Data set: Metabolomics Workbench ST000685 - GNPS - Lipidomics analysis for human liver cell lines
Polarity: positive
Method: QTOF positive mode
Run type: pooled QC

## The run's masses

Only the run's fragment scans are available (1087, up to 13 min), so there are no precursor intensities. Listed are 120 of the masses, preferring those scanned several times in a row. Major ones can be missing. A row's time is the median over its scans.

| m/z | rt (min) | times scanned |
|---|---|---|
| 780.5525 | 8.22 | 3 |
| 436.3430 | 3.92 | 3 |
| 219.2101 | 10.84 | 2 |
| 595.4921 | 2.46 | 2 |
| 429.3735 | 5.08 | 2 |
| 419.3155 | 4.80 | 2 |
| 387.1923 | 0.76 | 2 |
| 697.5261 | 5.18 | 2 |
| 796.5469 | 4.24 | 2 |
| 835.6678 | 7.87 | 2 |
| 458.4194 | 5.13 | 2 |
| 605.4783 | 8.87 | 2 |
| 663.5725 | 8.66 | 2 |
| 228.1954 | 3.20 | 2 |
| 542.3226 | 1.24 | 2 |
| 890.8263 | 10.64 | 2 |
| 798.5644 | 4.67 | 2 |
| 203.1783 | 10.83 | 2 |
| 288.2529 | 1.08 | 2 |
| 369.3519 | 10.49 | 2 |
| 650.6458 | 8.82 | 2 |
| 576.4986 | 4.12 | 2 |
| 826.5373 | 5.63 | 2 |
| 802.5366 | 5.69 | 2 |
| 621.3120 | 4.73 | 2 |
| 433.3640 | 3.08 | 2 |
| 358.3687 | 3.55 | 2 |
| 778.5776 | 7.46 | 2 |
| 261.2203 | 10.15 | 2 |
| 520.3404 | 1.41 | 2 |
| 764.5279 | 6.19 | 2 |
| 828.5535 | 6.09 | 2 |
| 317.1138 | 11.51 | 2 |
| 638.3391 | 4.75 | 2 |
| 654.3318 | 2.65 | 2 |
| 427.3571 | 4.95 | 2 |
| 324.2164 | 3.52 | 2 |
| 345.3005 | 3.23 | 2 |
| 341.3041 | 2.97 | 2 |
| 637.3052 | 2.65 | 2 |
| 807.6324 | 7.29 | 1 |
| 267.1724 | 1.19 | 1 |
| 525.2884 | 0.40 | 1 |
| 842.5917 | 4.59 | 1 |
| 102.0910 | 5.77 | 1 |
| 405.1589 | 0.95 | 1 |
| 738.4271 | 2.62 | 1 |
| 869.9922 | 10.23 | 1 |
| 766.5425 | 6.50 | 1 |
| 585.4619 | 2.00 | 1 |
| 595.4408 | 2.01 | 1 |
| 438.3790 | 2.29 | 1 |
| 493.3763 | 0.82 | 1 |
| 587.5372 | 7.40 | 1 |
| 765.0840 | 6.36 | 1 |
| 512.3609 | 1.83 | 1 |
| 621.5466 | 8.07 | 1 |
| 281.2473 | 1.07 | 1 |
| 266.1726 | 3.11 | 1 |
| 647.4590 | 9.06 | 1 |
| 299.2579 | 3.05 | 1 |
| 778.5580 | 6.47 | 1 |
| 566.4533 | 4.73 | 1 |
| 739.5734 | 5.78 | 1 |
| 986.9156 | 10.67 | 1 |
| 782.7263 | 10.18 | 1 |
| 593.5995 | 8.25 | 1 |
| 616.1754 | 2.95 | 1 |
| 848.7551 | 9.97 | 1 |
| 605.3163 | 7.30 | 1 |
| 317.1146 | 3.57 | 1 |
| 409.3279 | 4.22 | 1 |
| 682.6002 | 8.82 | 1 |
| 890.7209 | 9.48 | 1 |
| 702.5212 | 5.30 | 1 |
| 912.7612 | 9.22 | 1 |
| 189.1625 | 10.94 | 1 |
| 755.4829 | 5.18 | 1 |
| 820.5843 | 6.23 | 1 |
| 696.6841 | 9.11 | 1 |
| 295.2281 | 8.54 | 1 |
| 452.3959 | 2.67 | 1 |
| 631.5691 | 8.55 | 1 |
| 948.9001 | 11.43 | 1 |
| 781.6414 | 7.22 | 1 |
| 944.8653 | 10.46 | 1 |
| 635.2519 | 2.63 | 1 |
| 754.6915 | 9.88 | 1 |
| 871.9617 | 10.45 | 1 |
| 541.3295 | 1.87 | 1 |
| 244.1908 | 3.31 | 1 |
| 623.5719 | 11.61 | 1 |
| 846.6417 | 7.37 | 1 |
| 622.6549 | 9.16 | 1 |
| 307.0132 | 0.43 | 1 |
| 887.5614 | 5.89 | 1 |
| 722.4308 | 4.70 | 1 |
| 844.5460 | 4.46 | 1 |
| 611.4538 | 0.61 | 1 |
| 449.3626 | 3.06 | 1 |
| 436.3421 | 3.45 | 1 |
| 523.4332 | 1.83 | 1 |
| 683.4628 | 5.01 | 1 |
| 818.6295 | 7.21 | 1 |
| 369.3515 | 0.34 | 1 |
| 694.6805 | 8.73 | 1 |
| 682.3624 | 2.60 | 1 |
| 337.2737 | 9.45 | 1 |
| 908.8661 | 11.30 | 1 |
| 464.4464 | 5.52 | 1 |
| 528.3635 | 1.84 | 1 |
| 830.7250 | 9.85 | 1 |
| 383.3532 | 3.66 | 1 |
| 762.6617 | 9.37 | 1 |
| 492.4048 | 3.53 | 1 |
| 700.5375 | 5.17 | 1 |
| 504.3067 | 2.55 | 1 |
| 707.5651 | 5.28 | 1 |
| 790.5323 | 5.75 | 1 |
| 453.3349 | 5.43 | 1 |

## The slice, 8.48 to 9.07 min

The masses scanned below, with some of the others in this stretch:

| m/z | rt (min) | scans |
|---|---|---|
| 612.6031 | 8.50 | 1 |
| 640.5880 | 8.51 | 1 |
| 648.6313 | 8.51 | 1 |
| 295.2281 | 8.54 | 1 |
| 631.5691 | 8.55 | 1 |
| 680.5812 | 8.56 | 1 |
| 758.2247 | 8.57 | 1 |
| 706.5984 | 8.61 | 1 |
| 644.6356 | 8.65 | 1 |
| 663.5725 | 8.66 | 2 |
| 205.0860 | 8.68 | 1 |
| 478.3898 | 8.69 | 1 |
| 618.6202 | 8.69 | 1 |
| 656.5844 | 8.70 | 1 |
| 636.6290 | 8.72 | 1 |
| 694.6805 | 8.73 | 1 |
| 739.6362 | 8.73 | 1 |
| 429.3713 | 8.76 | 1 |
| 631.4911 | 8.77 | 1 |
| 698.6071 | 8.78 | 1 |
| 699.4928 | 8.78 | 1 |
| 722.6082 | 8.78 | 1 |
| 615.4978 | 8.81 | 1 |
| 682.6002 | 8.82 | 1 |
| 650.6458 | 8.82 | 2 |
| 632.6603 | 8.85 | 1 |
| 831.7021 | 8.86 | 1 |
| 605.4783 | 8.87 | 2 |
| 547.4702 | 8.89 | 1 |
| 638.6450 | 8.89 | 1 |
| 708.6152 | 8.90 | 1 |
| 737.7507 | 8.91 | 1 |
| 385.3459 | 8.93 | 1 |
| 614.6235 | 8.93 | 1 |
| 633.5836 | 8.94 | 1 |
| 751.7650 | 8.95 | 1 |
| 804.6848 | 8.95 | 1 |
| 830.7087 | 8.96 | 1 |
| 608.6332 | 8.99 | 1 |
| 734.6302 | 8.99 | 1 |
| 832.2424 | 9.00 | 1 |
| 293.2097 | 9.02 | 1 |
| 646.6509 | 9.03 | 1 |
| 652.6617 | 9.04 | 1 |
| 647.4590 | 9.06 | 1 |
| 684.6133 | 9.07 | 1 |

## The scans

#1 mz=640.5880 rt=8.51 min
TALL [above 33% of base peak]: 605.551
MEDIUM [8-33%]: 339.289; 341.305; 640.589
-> Ion C39H78NO5+, likely [M+NH4]+ of C39H74O5; structure open. Estimated probability 1.00. Likely class: Glycerolipids.

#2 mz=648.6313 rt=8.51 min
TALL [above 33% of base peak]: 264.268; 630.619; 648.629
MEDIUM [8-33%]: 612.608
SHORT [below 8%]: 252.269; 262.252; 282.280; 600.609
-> The fragments point to ceramide: Cer 18:1;O2/24:1, C42H81NO3, [M+H]+.

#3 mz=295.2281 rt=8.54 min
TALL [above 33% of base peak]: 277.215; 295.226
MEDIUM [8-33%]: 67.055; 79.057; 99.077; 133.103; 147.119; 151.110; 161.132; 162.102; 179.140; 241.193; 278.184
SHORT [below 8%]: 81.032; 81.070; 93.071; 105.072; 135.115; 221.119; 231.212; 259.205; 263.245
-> Best ion formula, uncertain: C18H31O3+. A better scan would help confirm this. Estimated probability 0.86.

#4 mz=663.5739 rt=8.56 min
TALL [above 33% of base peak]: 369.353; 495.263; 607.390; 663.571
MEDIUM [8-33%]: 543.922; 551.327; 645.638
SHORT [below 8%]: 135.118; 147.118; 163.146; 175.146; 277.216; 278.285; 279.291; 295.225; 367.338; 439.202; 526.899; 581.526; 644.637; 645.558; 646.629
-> Composition C45H75O3+; not identified further. A better scan would help confirm this.

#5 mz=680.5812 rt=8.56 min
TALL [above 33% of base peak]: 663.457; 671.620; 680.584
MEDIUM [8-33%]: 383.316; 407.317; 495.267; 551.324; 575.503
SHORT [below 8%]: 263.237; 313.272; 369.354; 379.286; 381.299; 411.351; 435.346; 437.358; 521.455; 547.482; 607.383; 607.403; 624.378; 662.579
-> [M+NH4]+ of TG 38:2, C41H74O6 (rule-based lipid annotation).

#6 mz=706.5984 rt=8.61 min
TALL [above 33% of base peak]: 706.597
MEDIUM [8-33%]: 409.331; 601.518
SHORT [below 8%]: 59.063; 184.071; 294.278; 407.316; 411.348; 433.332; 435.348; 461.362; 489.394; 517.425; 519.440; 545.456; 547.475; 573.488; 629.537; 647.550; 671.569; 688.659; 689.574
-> Level 3: TG 40:3 | C43H76O6 | [M+NH4]+.

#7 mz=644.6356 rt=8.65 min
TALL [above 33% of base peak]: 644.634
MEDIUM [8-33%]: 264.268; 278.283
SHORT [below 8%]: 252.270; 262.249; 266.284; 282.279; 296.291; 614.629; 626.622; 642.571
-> Lipid: Cer 43:2;O2 (C43H83NO3, [M+H-H2O]+).

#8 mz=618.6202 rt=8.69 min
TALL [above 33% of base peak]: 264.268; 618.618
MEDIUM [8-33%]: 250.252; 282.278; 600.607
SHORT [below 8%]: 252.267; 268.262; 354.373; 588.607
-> Composition C41H80NO2+; not identified further. Estimated probability 1.00. Likely class: Sphingolipids.

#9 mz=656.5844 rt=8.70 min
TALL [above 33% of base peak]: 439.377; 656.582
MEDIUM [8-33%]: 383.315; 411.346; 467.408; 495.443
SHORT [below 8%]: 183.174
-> triacylglycerol; TG 36:0; C39H74O6; [M+NH4]+.

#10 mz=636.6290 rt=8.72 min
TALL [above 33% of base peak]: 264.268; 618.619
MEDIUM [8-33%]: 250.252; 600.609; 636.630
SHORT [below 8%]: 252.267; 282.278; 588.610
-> [M+H]+ of Cer 41:1;O2, C41H81NO3 (rule-based lipid annotation).

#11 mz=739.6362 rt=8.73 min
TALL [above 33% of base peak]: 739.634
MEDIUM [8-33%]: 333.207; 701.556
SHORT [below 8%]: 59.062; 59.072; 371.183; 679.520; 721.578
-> Best ion formula, uncertain: C47H83N2O4+. This ion alone may not settle the call.

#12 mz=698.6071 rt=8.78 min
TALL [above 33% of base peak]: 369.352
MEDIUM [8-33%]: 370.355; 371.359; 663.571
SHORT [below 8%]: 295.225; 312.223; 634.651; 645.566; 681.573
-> Ion C45H80NO4+, likely [M+NH4]+ of C45H76O4; structure open. Estimated probability 0.93. Likely class: Steroids and steroid derivatives.

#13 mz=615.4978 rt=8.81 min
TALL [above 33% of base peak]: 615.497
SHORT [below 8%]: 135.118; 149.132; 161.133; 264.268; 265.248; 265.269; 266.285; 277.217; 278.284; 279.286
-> Fragments with one fitting formula: 161.133 C12H17+, 149.132 C11H17+.

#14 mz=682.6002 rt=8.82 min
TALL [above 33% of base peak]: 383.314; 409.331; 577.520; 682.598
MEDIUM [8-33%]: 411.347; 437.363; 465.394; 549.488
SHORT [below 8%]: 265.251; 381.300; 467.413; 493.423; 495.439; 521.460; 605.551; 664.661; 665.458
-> Composition C41H80NO6+; not identified further. Estimated probability 0.99. Likely class: Glycerolipids.

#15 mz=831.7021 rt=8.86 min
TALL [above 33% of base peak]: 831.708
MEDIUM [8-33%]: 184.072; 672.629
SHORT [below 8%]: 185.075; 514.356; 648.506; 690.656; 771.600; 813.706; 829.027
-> Tentatively the lipid PC O-40:1 (C48H96NO7P, [M+H]+). What was isolated is the M+1 isotope of that ion. Estimated probability 0.69.

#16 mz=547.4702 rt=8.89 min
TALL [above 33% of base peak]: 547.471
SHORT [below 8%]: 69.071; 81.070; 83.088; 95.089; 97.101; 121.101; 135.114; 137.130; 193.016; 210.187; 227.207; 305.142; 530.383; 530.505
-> Fragments with one fitting formula: 121.101 C9H13+, 97.101 C7H13+, 81.070 C6H9+, 69.071 C5H9+.

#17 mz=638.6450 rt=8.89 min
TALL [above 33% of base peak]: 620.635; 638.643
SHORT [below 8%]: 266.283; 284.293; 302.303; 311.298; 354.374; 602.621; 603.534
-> Likely the lipid Cer 41:0;O2 (C41H83NO3, [M+H]+). Estimated probability 0.80.

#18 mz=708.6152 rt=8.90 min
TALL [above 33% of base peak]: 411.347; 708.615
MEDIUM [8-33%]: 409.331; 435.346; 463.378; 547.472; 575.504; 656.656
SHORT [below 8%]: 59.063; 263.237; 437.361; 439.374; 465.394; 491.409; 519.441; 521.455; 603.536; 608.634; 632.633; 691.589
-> Lipid: TG 40:2 (C43H78O6, [M+NH4]+). Only the total of carbons and double bonds is known.

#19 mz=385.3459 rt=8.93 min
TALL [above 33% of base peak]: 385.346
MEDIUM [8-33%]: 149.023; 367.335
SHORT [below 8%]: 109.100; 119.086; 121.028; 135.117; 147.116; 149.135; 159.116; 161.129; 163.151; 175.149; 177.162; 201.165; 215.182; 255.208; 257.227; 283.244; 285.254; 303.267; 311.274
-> Composition C27H45O+; not identified further. Estimated probability 1.00. Likely class: Steroids and steroid derivatives.
Chance of each structure for C27H44O [M+H]+: Occelasterol, CCC(C)C=CC(C)C1CCC2C3CC=C4CC(O)CCC4(C)C3CCC12C: 0.08; Previtamin D3, CC1=C(C=CC2=CCCC3(C)C2CCC3C(C)CCCC(C)C)CC(O)CC1: 0.08; CC(C)=CCCC(C)C1CCC2C3CC=C4CCCC(O)C4(C)C3CCC12C: 0.08; other: 0.76

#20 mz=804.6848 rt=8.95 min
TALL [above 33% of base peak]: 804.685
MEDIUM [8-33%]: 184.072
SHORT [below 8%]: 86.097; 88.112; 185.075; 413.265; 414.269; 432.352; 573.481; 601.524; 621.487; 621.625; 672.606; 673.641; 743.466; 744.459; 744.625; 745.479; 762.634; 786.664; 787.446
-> Lipid: PC O-38:0 (C46H94NO7P, [M+H]+).

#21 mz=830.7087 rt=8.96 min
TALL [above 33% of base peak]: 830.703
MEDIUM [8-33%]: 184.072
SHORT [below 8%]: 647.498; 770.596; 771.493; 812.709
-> Likely the lipid PC O-40:1 (C48H96NO7P, [M+H]+). Estimated probability 0.80.

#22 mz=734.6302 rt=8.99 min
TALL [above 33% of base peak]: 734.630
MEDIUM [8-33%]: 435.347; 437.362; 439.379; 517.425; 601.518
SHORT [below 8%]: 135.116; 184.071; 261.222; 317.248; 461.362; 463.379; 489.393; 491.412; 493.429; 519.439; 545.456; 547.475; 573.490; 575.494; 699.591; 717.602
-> [M+NH4]+ of TG 42:3, C45H80O6 (rule-based lipid annotation). Sum composition; the individual chains are not resolved.

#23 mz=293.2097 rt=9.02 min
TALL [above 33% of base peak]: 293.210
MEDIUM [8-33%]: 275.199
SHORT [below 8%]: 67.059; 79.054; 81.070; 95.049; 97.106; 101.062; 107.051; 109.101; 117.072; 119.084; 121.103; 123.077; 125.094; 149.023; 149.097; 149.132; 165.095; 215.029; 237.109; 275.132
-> Neutral losses: H2O to 275.199. Fragments with one fitting formula: 149.132 C11H17+, 109.101 C8H13+, 81.070 C6H9+, 79.054 C6H7+.

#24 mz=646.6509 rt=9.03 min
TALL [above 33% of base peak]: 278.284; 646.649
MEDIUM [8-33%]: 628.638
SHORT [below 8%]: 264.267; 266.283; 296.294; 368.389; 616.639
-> Composition C43H84NO2+; not identified further. Estimated probability 0.99. Likely class: Sphingolipids.

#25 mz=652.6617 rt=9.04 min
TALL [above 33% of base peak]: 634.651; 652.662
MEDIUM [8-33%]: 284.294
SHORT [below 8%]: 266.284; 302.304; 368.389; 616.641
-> Cer 42:0;O2, C42H85NO3, [M+H]+ (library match). Only the total of carbons and double bonds is known.

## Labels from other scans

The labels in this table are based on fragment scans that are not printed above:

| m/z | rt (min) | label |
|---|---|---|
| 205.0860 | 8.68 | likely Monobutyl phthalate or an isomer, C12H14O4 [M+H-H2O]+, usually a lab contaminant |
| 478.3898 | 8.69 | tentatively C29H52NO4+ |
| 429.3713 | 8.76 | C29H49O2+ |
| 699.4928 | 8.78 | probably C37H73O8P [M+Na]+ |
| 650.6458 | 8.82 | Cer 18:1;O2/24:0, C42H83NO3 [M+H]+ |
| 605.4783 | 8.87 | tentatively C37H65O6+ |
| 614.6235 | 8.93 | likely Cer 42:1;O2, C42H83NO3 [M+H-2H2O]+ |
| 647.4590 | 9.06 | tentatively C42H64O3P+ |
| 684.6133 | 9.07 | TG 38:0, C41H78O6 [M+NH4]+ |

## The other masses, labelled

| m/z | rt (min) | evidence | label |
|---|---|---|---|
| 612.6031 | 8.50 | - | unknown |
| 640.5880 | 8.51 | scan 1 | probably C39H74O5 [M+NH4]+ |
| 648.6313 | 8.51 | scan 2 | Cer 18:1;O2/24:1, C42H81NO3 [M+H]+ |
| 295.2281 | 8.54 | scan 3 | tentatively C18H31O3+ |
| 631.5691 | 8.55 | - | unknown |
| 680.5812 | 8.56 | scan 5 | TG 38:2, C41H74O6 [M+NH4]+ |
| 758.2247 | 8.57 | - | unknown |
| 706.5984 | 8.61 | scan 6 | TG 40:3, C43H76O6 [M+NH4]+ |
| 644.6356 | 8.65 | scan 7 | Cer 43:2;O2, C43H83NO3 [M+H-H2O]+ |
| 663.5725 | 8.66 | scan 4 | probably C45H75O3+ |
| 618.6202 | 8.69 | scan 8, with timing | probably [M+H-H2O]+ of the molecule that gives 636.6290 (Cer 41:1;O2) |
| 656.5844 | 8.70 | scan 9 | TG 36:0, C39H74O6 [M+NH4]+ |
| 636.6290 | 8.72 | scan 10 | Cer 41:1;O2, C41H81NO3 [M+H]+ |
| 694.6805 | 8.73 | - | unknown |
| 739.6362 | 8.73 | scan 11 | tentatively C47H83N2O4+ |
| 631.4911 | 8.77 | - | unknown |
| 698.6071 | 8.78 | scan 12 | probably C45H76O4 [M+NH4]+ |
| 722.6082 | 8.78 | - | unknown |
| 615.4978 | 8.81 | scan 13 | unknown |
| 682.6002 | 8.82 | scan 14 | C41H80NO6+ |
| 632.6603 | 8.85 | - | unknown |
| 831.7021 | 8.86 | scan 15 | perhaps an isotope peak of C48H97NO7P+ |
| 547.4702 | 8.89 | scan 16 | unknown |
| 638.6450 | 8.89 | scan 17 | likely Cer 41:0;O2, C41H83NO3 [M+H]+ |
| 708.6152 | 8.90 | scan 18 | TG 40:2, C43H78O6 [M+NH4]+ |
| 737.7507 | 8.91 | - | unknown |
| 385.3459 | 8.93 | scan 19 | C27H45O+ |
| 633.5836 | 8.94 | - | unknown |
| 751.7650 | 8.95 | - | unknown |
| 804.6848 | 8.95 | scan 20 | PC O-38:0, C46H94NO7P [M+H]+ |
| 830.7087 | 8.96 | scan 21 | likely PC O-40:1, C48H96NO7P [M+H]+ |
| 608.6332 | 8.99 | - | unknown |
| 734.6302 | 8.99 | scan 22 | TG 42:3, C45H80O6 [M+NH4]+ |
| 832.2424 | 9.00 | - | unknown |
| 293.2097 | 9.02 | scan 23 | unknown |
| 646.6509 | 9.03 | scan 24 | C43H84NO2+ |
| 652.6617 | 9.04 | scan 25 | putatively Cer 42:0;O2, C42H85NO3 [M+H]+ |

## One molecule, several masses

- At 8.72 min, 2 masses probably come from one molecule, Cer 41:1;O2 (C41H81NO3): 636.6290 [M+H]+ and 618.6202 [M+H-H2O]+.